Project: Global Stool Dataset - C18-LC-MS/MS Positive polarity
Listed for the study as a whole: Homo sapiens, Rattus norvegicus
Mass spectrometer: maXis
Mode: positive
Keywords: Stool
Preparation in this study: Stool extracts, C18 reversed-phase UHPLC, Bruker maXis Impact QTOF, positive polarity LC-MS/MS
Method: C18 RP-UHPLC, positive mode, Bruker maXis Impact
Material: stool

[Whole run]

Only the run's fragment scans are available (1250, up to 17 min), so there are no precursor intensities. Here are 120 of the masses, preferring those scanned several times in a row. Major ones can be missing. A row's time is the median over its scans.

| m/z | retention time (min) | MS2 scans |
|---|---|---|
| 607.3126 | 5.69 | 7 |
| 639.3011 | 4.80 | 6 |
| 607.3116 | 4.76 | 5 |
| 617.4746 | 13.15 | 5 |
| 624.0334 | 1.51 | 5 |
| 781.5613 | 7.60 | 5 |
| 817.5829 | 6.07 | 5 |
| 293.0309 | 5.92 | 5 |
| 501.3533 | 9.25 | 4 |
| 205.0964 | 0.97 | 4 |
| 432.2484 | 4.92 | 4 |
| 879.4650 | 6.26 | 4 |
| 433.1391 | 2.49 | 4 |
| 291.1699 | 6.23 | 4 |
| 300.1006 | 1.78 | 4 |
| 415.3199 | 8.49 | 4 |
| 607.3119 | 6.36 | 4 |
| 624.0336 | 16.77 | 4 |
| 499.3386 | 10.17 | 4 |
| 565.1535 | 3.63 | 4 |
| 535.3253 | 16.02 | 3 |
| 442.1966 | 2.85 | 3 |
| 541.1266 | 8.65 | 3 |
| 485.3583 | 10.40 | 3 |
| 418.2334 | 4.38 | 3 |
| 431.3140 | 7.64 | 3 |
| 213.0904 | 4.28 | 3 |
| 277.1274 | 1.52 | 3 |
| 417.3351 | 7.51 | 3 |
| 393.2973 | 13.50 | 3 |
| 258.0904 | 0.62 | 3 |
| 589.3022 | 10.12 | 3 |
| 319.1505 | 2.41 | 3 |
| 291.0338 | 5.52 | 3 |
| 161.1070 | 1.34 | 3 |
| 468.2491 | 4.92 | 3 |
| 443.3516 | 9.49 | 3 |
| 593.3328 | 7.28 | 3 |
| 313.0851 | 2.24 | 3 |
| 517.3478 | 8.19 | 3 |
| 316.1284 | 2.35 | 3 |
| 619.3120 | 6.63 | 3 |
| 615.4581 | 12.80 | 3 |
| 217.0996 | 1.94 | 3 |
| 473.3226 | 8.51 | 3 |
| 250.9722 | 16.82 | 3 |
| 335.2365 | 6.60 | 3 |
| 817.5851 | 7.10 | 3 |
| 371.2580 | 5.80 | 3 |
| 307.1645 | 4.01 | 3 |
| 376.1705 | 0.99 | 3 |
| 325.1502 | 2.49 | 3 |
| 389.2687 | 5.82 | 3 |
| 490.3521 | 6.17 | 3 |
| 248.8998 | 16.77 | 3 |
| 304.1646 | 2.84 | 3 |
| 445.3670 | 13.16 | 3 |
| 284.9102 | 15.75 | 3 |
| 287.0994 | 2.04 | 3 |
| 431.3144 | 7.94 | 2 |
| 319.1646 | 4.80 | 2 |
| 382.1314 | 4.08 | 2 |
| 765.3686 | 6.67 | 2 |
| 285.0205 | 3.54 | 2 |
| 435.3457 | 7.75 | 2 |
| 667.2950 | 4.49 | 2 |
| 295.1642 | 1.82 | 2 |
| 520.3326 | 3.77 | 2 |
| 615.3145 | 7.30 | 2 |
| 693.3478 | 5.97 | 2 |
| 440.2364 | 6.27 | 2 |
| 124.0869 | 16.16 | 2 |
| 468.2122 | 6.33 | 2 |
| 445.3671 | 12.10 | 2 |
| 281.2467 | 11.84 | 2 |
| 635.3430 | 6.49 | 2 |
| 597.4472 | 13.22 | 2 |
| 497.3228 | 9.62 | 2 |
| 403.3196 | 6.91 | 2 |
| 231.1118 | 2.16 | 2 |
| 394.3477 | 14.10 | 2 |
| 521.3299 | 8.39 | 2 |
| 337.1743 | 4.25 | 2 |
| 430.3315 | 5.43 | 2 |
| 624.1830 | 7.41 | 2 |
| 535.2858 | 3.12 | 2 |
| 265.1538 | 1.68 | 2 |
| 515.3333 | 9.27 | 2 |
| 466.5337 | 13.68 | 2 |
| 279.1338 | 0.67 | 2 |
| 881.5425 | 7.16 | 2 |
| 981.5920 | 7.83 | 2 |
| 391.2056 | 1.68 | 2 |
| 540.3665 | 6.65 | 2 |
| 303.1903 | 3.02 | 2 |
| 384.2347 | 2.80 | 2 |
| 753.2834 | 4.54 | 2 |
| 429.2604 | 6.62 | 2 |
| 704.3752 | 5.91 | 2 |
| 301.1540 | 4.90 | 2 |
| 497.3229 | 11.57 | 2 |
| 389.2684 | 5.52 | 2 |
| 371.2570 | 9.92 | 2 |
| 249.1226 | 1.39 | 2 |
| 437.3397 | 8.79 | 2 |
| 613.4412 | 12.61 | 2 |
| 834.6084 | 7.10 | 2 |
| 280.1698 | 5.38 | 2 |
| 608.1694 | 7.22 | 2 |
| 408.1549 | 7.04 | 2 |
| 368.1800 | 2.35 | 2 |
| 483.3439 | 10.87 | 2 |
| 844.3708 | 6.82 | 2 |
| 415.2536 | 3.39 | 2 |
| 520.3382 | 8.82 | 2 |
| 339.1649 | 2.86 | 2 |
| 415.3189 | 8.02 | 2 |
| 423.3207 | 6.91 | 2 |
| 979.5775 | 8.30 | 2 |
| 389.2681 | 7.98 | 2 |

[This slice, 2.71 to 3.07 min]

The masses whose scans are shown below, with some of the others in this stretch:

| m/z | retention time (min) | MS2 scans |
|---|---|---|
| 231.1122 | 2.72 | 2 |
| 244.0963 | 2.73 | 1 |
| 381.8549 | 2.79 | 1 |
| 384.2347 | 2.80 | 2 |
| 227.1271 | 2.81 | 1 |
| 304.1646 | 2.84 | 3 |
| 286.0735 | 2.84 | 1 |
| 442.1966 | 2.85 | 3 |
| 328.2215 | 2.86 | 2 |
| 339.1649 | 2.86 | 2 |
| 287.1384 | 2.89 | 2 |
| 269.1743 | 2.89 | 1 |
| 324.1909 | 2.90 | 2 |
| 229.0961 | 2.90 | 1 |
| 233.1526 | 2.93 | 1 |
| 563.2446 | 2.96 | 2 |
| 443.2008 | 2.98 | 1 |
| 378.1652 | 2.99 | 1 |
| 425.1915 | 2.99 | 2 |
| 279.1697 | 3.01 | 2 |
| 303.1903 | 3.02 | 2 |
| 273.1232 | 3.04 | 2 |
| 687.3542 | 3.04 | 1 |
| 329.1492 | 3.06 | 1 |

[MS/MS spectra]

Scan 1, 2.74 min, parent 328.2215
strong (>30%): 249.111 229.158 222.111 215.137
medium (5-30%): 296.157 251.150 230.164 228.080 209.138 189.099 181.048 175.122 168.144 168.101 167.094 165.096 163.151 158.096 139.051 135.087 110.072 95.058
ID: Ion formula probably C16H30N3O4+. A better scan would help confirm this.

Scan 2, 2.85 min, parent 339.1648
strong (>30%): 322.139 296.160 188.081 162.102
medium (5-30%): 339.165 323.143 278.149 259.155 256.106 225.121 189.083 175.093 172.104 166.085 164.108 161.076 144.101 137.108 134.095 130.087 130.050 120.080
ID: Ion formula probably C15H23N4O5+. A better scan would help confirm this.
Peak formulas, by exact mass: 339.165 precursor; 322.139 C15H20N3O5+ (loss of NH3); 296.160 C14H22N3O4+ (loss of HNCO); 278.149 C14H20N3O3+ (loss of CH3NO2); 256.106 C14H14N3O2+; 225.121 C11H17N2O3+ (loss of C4H6N2O2); 188.081 C10H10N3O+ (loss of C5H13NO4); 166.085 C9H12NO2+ (loss of C6H11N3O3); 162.102 C9H12N3+ (loss of C6H11NO5); 144.101 C7H14NO2+ (loss of C8H9N3O3); 130.087 C6H12NO2+; 130.050 C5H8NO3+; 120.080 C8H10N+

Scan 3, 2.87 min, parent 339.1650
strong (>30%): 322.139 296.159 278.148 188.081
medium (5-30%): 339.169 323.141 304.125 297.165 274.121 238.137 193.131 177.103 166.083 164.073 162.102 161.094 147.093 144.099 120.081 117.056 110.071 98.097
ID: Ion formula probably C15H23N4O5+. A better scan would help confirm this.
Peak formulas, by exact mass: 322.139 C15H20N3O5+ (loss of NH3); 296.159 C14H22N3O4+ (loss of HNCO); 278.148 C14H20N3O3+ (loss of CH3NO2); 188.081 C10H10N3O+ (loss of C5H13NO4); 162.102 C9H12N3+ (loss of C6H11NO5); 120.081 C8H10N+; 110.071 C5H8N3+; 98.097 C6H12N+

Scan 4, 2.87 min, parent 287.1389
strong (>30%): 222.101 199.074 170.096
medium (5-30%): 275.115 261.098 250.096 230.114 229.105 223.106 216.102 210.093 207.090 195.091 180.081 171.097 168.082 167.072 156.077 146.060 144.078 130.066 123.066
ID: Ion C16H19N2O3+, likely [M+H]+ of C16H18N2O3; structure open.
Peak formulas, by exact mass: 216.102 C13H14NO2+ (loss of C3H5NO); 207.090 C14H11N2+; 199.074 C13H11O2+ (loss of C3H8N2O); 195.091 C13H11N2+ (loss of C3H8O3); 180.081 C13H10N+ (loss of C3H9NO3); 170.096 C12H12N+ (loss of C4H7NO3); 167.072 C12H9N+•; 146.060 C9H8NO+ (loss of C7H11NO2); 130.066 C9H8N+ (loss of C7H11NO3)

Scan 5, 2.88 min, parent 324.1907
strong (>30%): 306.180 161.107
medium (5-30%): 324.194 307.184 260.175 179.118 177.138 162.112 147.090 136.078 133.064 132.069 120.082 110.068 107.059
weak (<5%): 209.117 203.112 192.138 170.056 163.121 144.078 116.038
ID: Tentative formulas, best first: C16H26N3O4+, score 0.89. If right, neutral C16H25N3O4, [M+H]+. Under C16H26N3O4+: peaks explained: 306.180 C16H24N3O3+, 260.175 C15H22N3O+, 209.117 C12H17O3+, 192.138 C12H18NO+, 179.118 C10H15N2O+, 177.138 C11H17N2+, 170.056 C6H8N3O3+, 161.107 C10H13N2+, 133.064 C9H9O+. Precursor loses H2O to 306.180, CH2O2 + H2O to 260.175.

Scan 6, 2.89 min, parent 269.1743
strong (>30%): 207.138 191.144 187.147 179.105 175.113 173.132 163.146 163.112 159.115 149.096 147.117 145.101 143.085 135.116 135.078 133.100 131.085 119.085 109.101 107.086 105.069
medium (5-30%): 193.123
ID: Level 4: C15H24O4 | [M+H]+.
Peak formulas, by exact mass: 207.138 C13H19O2+ (loss of C2H6O2); 193.123 C12H17O2+ (loss of C3H8O2); 191.144 C13H19O+ (loss of C2H6O3); 187.147 C14H19+; 179.105 C11H15O2+ (loss of C4H10O2); 173.132 C13H17+; 163.112 C11H15O+ (loss of C4H10O3); 149.096 C10H13O+ (loss of C5H12O3); 147.117 C11H15+ (loss of C4H10O4); 145.101 C11H13+; 143.085 C11H11+; 135.116 C10H15+ (loss of C5H10O4); 133.100 C10H13+ (loss of C5H12O4); 131.085 C10H11+; 119.085 C9H11+ (loss of C6H14O4); 109.101 C8H13+ (loss of C7H12O4); 107.086 C8H11+ (loss of C7H14O4); 105.069 C8H9+ (loss of C7H16O4)

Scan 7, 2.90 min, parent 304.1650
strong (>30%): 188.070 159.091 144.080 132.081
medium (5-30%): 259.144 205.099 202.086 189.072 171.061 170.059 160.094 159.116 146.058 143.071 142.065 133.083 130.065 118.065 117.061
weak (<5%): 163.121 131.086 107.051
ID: [M+H]+ of C16H21N3O3; a weak lead is tryptophylvaline, CC(C)C(NC(=O)C(N)Cc1c[nH]c2ccccc12)C(=O)O or something close to it. Class: Carboxylic acids and derivatives.
Peak formulas, by exact mass: 259.144 C15H19N2O2+ (loss of CH3NO); 202.086 C12H12NO2+ (loss of C4H10N2O); 188.070 C11H10NO2+ (loss of C5H12N2O); 170.059 C11H8NO+ (loss of C5H14N2O2); 159.116 C12H15+ (loss of C4H7N3O3); 159.091 C10H11N2+ (loss of C6H11NO3); 144.080 C10H10N+ (loss of C6H12N2O3); 142.065 C10H8N+ (loss of C6H14N2O3); 132.081 C9H10N+ (loss of C7H12N2O3); 131.086 C10H11+ (loss of C6H11N3O3); 130.065 C9H8N+ (loss of C7H14N2O3); 118.065 C8H8N+ (loss of C8H14N2O3)

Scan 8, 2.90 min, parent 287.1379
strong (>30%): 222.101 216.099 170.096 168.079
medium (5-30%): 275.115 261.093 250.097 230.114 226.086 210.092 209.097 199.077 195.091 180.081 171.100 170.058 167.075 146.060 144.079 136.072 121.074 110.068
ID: Appears at about the same time as scan 7, and together they fit one molecule, C16H21N3O3, as [M+H]+ there and [M+H-NH3]+ here. So this ion is probably C16H19N2O3+.

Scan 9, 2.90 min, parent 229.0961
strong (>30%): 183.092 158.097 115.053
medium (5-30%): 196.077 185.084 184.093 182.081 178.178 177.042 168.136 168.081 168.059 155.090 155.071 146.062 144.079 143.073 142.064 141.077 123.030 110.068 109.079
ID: Ion formula probably C13H13N2O2+.
Peak formulas, by exact mass: 183.092 C12H11N2+ (loss of CH2O2); 168.081 C12H10N+ (loss of CH3NO2); 158.097 C11H12N+ (loss of C2HNO2); 143.073 C10H9N+•; 142.064 C10H8N+ (loss of C3H5NO2); 115.053 C9H7+ (loss of C4H6N2O2)

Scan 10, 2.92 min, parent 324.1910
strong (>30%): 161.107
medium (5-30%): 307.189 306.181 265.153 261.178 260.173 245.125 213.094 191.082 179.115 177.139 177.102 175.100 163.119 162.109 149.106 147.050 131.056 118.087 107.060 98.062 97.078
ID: Tentative formulas, best first: C16H26N3O4+, score 0.85. If right, neutral C16H25N3O4, [M+H]+. Under C16H26N3O4+: fragments: 306.181 C16H24N3O3+, 265.153 C14H21N2O3+, 191.082 C10H11N2O2+, 177.139 C11H17N2+, 177.102 C10H13N2O+, 161.107 C10H13N2+, 149.106 C9H13N2+, 107.060 C6H7N2+. Precursor loses H2O to 306.181.

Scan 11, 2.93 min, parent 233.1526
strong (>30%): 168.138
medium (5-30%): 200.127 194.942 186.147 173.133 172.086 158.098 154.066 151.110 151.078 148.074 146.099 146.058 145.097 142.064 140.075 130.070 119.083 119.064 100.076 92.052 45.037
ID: Comes out with scan 6, and the two masses fit one molecule, C15H24O4, as [M+H]+ there and [M+H-2H2O]+ here. The ion is then C15H21O2+.

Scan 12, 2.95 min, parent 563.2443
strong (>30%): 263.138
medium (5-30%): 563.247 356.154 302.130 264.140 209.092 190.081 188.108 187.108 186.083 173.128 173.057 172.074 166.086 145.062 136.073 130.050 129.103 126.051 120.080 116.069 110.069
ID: By mass alone: 130.050 C5H8NO3+, 129.103 C6H13N2O+, 116.069 C5H10NO2+.

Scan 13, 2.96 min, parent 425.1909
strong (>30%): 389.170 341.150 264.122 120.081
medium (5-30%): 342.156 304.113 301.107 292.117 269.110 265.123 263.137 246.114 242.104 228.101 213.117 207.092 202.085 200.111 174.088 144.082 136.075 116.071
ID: Ion C20H29N2O8+, likely [M+H]+ of C20H28N2O8; structure open.
Peak formulas, by exact mass: 389.170 C20H25N2O6+ (loss of 2 H2O); 341.150 C19H21N2O4+; 304.113 C13H20O8+•; 301.107 C17H17O5+; 292.117 C15H18NO5+ (loss of C5H11NO3); 264.122 C14H18NO4+ (loss of C6H11NO4); 263.137 C14H19N2O3+ (loss of C6H10O5); 246.114 C17H14N2+•; 242.104 C14H14N2O2+•; 228.101 C14H14NO2+ (loss of C6H15NO6); 207.092 C14H11N2+; 202.085 C12H12NO2+; 136.075 C8H10NO+; 120.081 C8H10N+; 116.071 C5H10NO2+
Structure candidates for C20H28N2O8 [M+H]+, most likely first: O=C(CNC(Cc1ccccc1)C(=O)N1CCCC1C(=O)O)C(O)C(O)C(O)CO (in silico), p=19%; O=C(O)C1CCCN1C(=O)C(Cc1ccccc1)NCC1(O)OC(CO)C(O)C1O (in silico), p=4%; something else, p=77%

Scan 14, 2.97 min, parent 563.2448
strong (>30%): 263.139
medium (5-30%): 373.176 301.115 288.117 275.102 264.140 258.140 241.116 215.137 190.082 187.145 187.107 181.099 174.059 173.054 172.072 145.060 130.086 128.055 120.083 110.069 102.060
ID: By mass alone: 173.054 C6H9N2O4+.

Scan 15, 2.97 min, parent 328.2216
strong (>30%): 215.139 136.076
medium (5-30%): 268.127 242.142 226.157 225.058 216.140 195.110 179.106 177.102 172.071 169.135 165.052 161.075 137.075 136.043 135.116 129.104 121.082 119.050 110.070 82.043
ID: Ion C16H30N3O4+, likely [M+H]+ of C16H29N3O4; structure open. A better scan would help confirm this.
Peak formulas, by exact mass: 215.139 C10H19N2O3+ (loss of C6H11NO); 179.106 C11H15O2+ (loss of C5H15N3O2); 177.102 C10H13N2O+; 172.071 C6H10N3O3+ (loss of C10H20O); 165.052 C7H7N3O2+•; 136.076 C8H10NO+ (loss of C8H20N2O3); 135.116 C10H15+ (loss of C6H15N3O4); 110.070 C5H8N3+
Structure candidates for C16H29N3O4 [M+H]+, most likely first: Ile-Pro-Val, CCC(C)C(N)C(=O)N1CCCC1C(=O)NC(C(=O)O)C(C)C, p=35%; Leu-Pro-Val, CC(C)CC(N)C(=O)N1CCCC1C(=O)NC(C(=O)O)C(C)C, p=4%; something else, p=61%

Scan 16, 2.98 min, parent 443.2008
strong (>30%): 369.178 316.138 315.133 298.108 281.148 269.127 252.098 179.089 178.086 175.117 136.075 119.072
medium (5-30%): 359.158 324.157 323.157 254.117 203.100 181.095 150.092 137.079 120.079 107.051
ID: Ion formula probably C20H31N2O9+. Another ion of the same compound would help confirm this.
Peak formulas, by exact mass: 369.178 C18H27NO7+•; 359.158 C19H23N2O5+; 324.157 C17H24O6+•; 315.133 C17H19N2O4+; 298.108 C17H16NO4+; 281.148 C14H21N2O4+ (loss of C6H10O5); 269.127 C13H19NO5+•; 252.098 C13H16O5+•; 178.086 C10H12NO2+; 136.075 C8H10NO+; 119.072 C8H9N+•

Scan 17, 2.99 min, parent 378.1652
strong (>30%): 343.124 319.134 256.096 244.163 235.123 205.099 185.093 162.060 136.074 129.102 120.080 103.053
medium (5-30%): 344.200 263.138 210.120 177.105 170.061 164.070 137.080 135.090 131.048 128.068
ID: Ion C18H24N3O6+, likely [M+H]+ of C18H23N3O6; structure open. A better scan would help confirm this.
Peak formulas, by exact mass: 263.138 C14H19N2O3+ (loss of C4H5NO3); 256.096 C15H14NO3+ (loss of C3H10N2O3); 235.123 C16H15N2+; 205.099 C16H13+; 185.093 C8H13N2O3+ (loss of C10H11NO3); 170.061 C11H8NO+; 164.070 C9H10NO2+; 137.080 C5H13O4+; 131.048 C7H5N3+•; 129.102 C6H13N2O+; 120.080 C8H10N+; 103.053 C8H7+
Structure candidates for C18H23N3O6 [M+H]+, most likely first: Asp-Phe-Pro, NC(CC(=O)O)C(=O)NC(Cc1ccccc1)C(=O)N1CCCC1C(=O)O, p=17%; Phe-Asp-Pro, NC(Cc1ccccc1)C(=O)NC(CC(=O)O)C(=O)N1CCCC1C(=O)O, p=5%; Asp-Pro-Phe, NC(CC(=O)O)C(=O)N1CCCC1C(=O)NC(Cc1ccccc1)C(=O)O, p=3%; something else, p=75%

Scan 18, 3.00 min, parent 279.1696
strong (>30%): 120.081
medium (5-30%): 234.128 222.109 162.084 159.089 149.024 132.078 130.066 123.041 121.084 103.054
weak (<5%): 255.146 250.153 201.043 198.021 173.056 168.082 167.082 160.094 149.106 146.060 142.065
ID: Ion C15H23N2O3+, likely [M+H]+ of C15H22N2O3; structure open.
Peak formulas, by exact mass: 167.082 C8H11N2O2+ (loss of C7H12O); 149.106 C9H13N2+ (loss of C6H10O3); 149.024 C8H5O3+ (loss of C7H18N2); 146.060 C9H8NO+ (loss of C6H15NO2); 130.066 C9H8N+ (loss of C6H15NO3); 120.081 C8H10N+ (loss of C7H13NO3); 103.054 C8H7+ (loss of C7H16N2O3)

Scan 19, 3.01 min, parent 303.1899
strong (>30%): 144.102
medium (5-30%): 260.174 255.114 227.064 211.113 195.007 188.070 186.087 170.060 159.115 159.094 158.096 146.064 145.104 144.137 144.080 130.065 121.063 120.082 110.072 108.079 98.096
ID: Ion formula probably C14H27N2O5+. A better scan would help confirm this.

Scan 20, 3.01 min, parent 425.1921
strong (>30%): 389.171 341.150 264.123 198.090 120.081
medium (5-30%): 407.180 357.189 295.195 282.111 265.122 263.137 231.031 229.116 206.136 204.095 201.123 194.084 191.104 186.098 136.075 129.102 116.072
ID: Ion C20H29N2O8+, likely [M+H]+ of C20H28N2O8; structure open. A better scan would help confirm this.
Peak formulas, by exact mass: 407.180 C20H27N2O7+ (loss of H2O); 389.171 C20H25N2O6+ (loss of 2 H2O); 357.189 C18H29O7+ (loss of C2N2O); 341.150 C19H21N2O4+; 282.111 C17H16NO3+; 265.122 C18H17O2+; 264.123 C14H18NO4+ (loss of C6H11NO4); 263.137 C14H19N2O3+ (loss of C6H10O5); 229.116 C10H17N2O4+ (loss of C10H12O4); 201.123 C9H17N2O3+; 198.090 C13H12NO+; 194.084 C13H10N2+•; 136.075 C8H10NO+; 129.102 C6H13N2O+; 120.081 C8H10N+
Structure candidates for C20H28N2O8 [M+H]+, most likely first: O=C(CNC(Cc1ccccc1)C(=O)N1CCCC1C(=O)O)C(O)C(O)C(O)CO (in silico), p=17%; O=C(O)C1CCCN1C(=O)C(Cc1ccccc1)NCC1(O)OC(CO)C(O)C1O (in silico), p=4%; something else, p=79%

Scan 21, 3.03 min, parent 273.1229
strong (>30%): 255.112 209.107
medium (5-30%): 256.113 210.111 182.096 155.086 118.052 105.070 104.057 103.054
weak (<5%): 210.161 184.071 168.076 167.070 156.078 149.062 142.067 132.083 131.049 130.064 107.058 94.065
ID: Ion C15H17N2O3+, likely [M+H]+ of C15H16N2O3; structure open.
Peak formulas, by exact mass: 255.112 C15H15N2O2+ (loss of H2O); 209.107 C14H13N2+ (loss of CH2O2 + H2O); 182.096 C13H12N+ (loss of C2H5NO3); 167.070 C9H11O3+ (loss of C6H6N2); 118.052 C7H6N2+•; 105.070 C8H9+ (loss of C7H8N2O3); 103.054 C8H7+ (loss of C7H10N2O3)

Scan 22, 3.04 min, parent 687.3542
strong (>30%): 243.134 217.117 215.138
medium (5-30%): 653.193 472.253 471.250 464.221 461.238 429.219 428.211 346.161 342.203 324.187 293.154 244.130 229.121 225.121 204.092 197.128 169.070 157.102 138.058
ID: Ion formula probably C30H51N6O12+.
Peak formulas, by exact mass: 472.253 C23H38NO9+; 324.187 C11H26N5O6+; 229.121 C15H17O2+; 215.138 C10H19N2O3+; 204.092 C16H12+•; 197.128 C10H17N2O2+; 169.070 C5H13O6+

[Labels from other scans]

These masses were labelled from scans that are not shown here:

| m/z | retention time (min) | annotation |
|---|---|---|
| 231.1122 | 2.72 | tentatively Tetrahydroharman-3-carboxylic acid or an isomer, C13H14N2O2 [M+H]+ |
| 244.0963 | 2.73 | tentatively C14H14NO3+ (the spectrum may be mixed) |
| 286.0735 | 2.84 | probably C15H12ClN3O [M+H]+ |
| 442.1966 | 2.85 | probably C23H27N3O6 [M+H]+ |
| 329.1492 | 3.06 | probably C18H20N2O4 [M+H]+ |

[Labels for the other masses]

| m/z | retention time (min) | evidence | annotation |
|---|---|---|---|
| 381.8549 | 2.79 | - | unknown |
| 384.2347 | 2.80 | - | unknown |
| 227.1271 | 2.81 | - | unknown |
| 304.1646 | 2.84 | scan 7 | tentatively tryptophylvaline or an isomer, C16H21N3O3 [M+H]+ |
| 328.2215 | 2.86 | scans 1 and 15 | probably C16H29N3O4 [M+H]+ |
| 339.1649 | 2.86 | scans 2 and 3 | tentatively C15H23N4O5+ |
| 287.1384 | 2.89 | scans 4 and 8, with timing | probably [M+H-NH3]+ of the molecule that gives 304.1646 (tentatively tryptophylvaline or an isomer) |
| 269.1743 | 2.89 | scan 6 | probably C15H24O4 [M+H]+ |
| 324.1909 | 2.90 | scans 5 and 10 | unknown |
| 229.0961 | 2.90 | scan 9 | tentatively C13H13N2O2+ |
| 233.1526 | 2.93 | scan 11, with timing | probably [M+H-2H2O]+ of the molecule that gives 269.1743 (C15H24O4) |
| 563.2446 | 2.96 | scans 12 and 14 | unknown |
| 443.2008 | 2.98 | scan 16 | tentatively C20H31N2O9+ |
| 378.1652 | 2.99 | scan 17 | probably C18H23N3O6 [M+H]+ |
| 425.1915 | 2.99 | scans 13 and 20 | probably C20H28N2O8 [M+H]+ |
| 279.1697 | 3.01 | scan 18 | probably C15H22N2O3 [M+H]+ |
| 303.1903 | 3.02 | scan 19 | tentatively C14H27N2O5+ |
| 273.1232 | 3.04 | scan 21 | probably C15H16N2O3 [M+H]+ |
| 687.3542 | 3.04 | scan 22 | tentatively C30H51N6O12+ |

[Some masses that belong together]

- At 2.84 min, 2 masses probably come from one molecule, tentatively tryptophylvaline or an isomer (C16H21N3O3): 304.1646 [M+H]+ and 287.1384 [M+H-NH3]+.
- At 2.89 min, 2 masses probably come from one molecule, C15H24O4: 269.1743 [M+H]+ and 233.1526 [M+H-2H2O]+.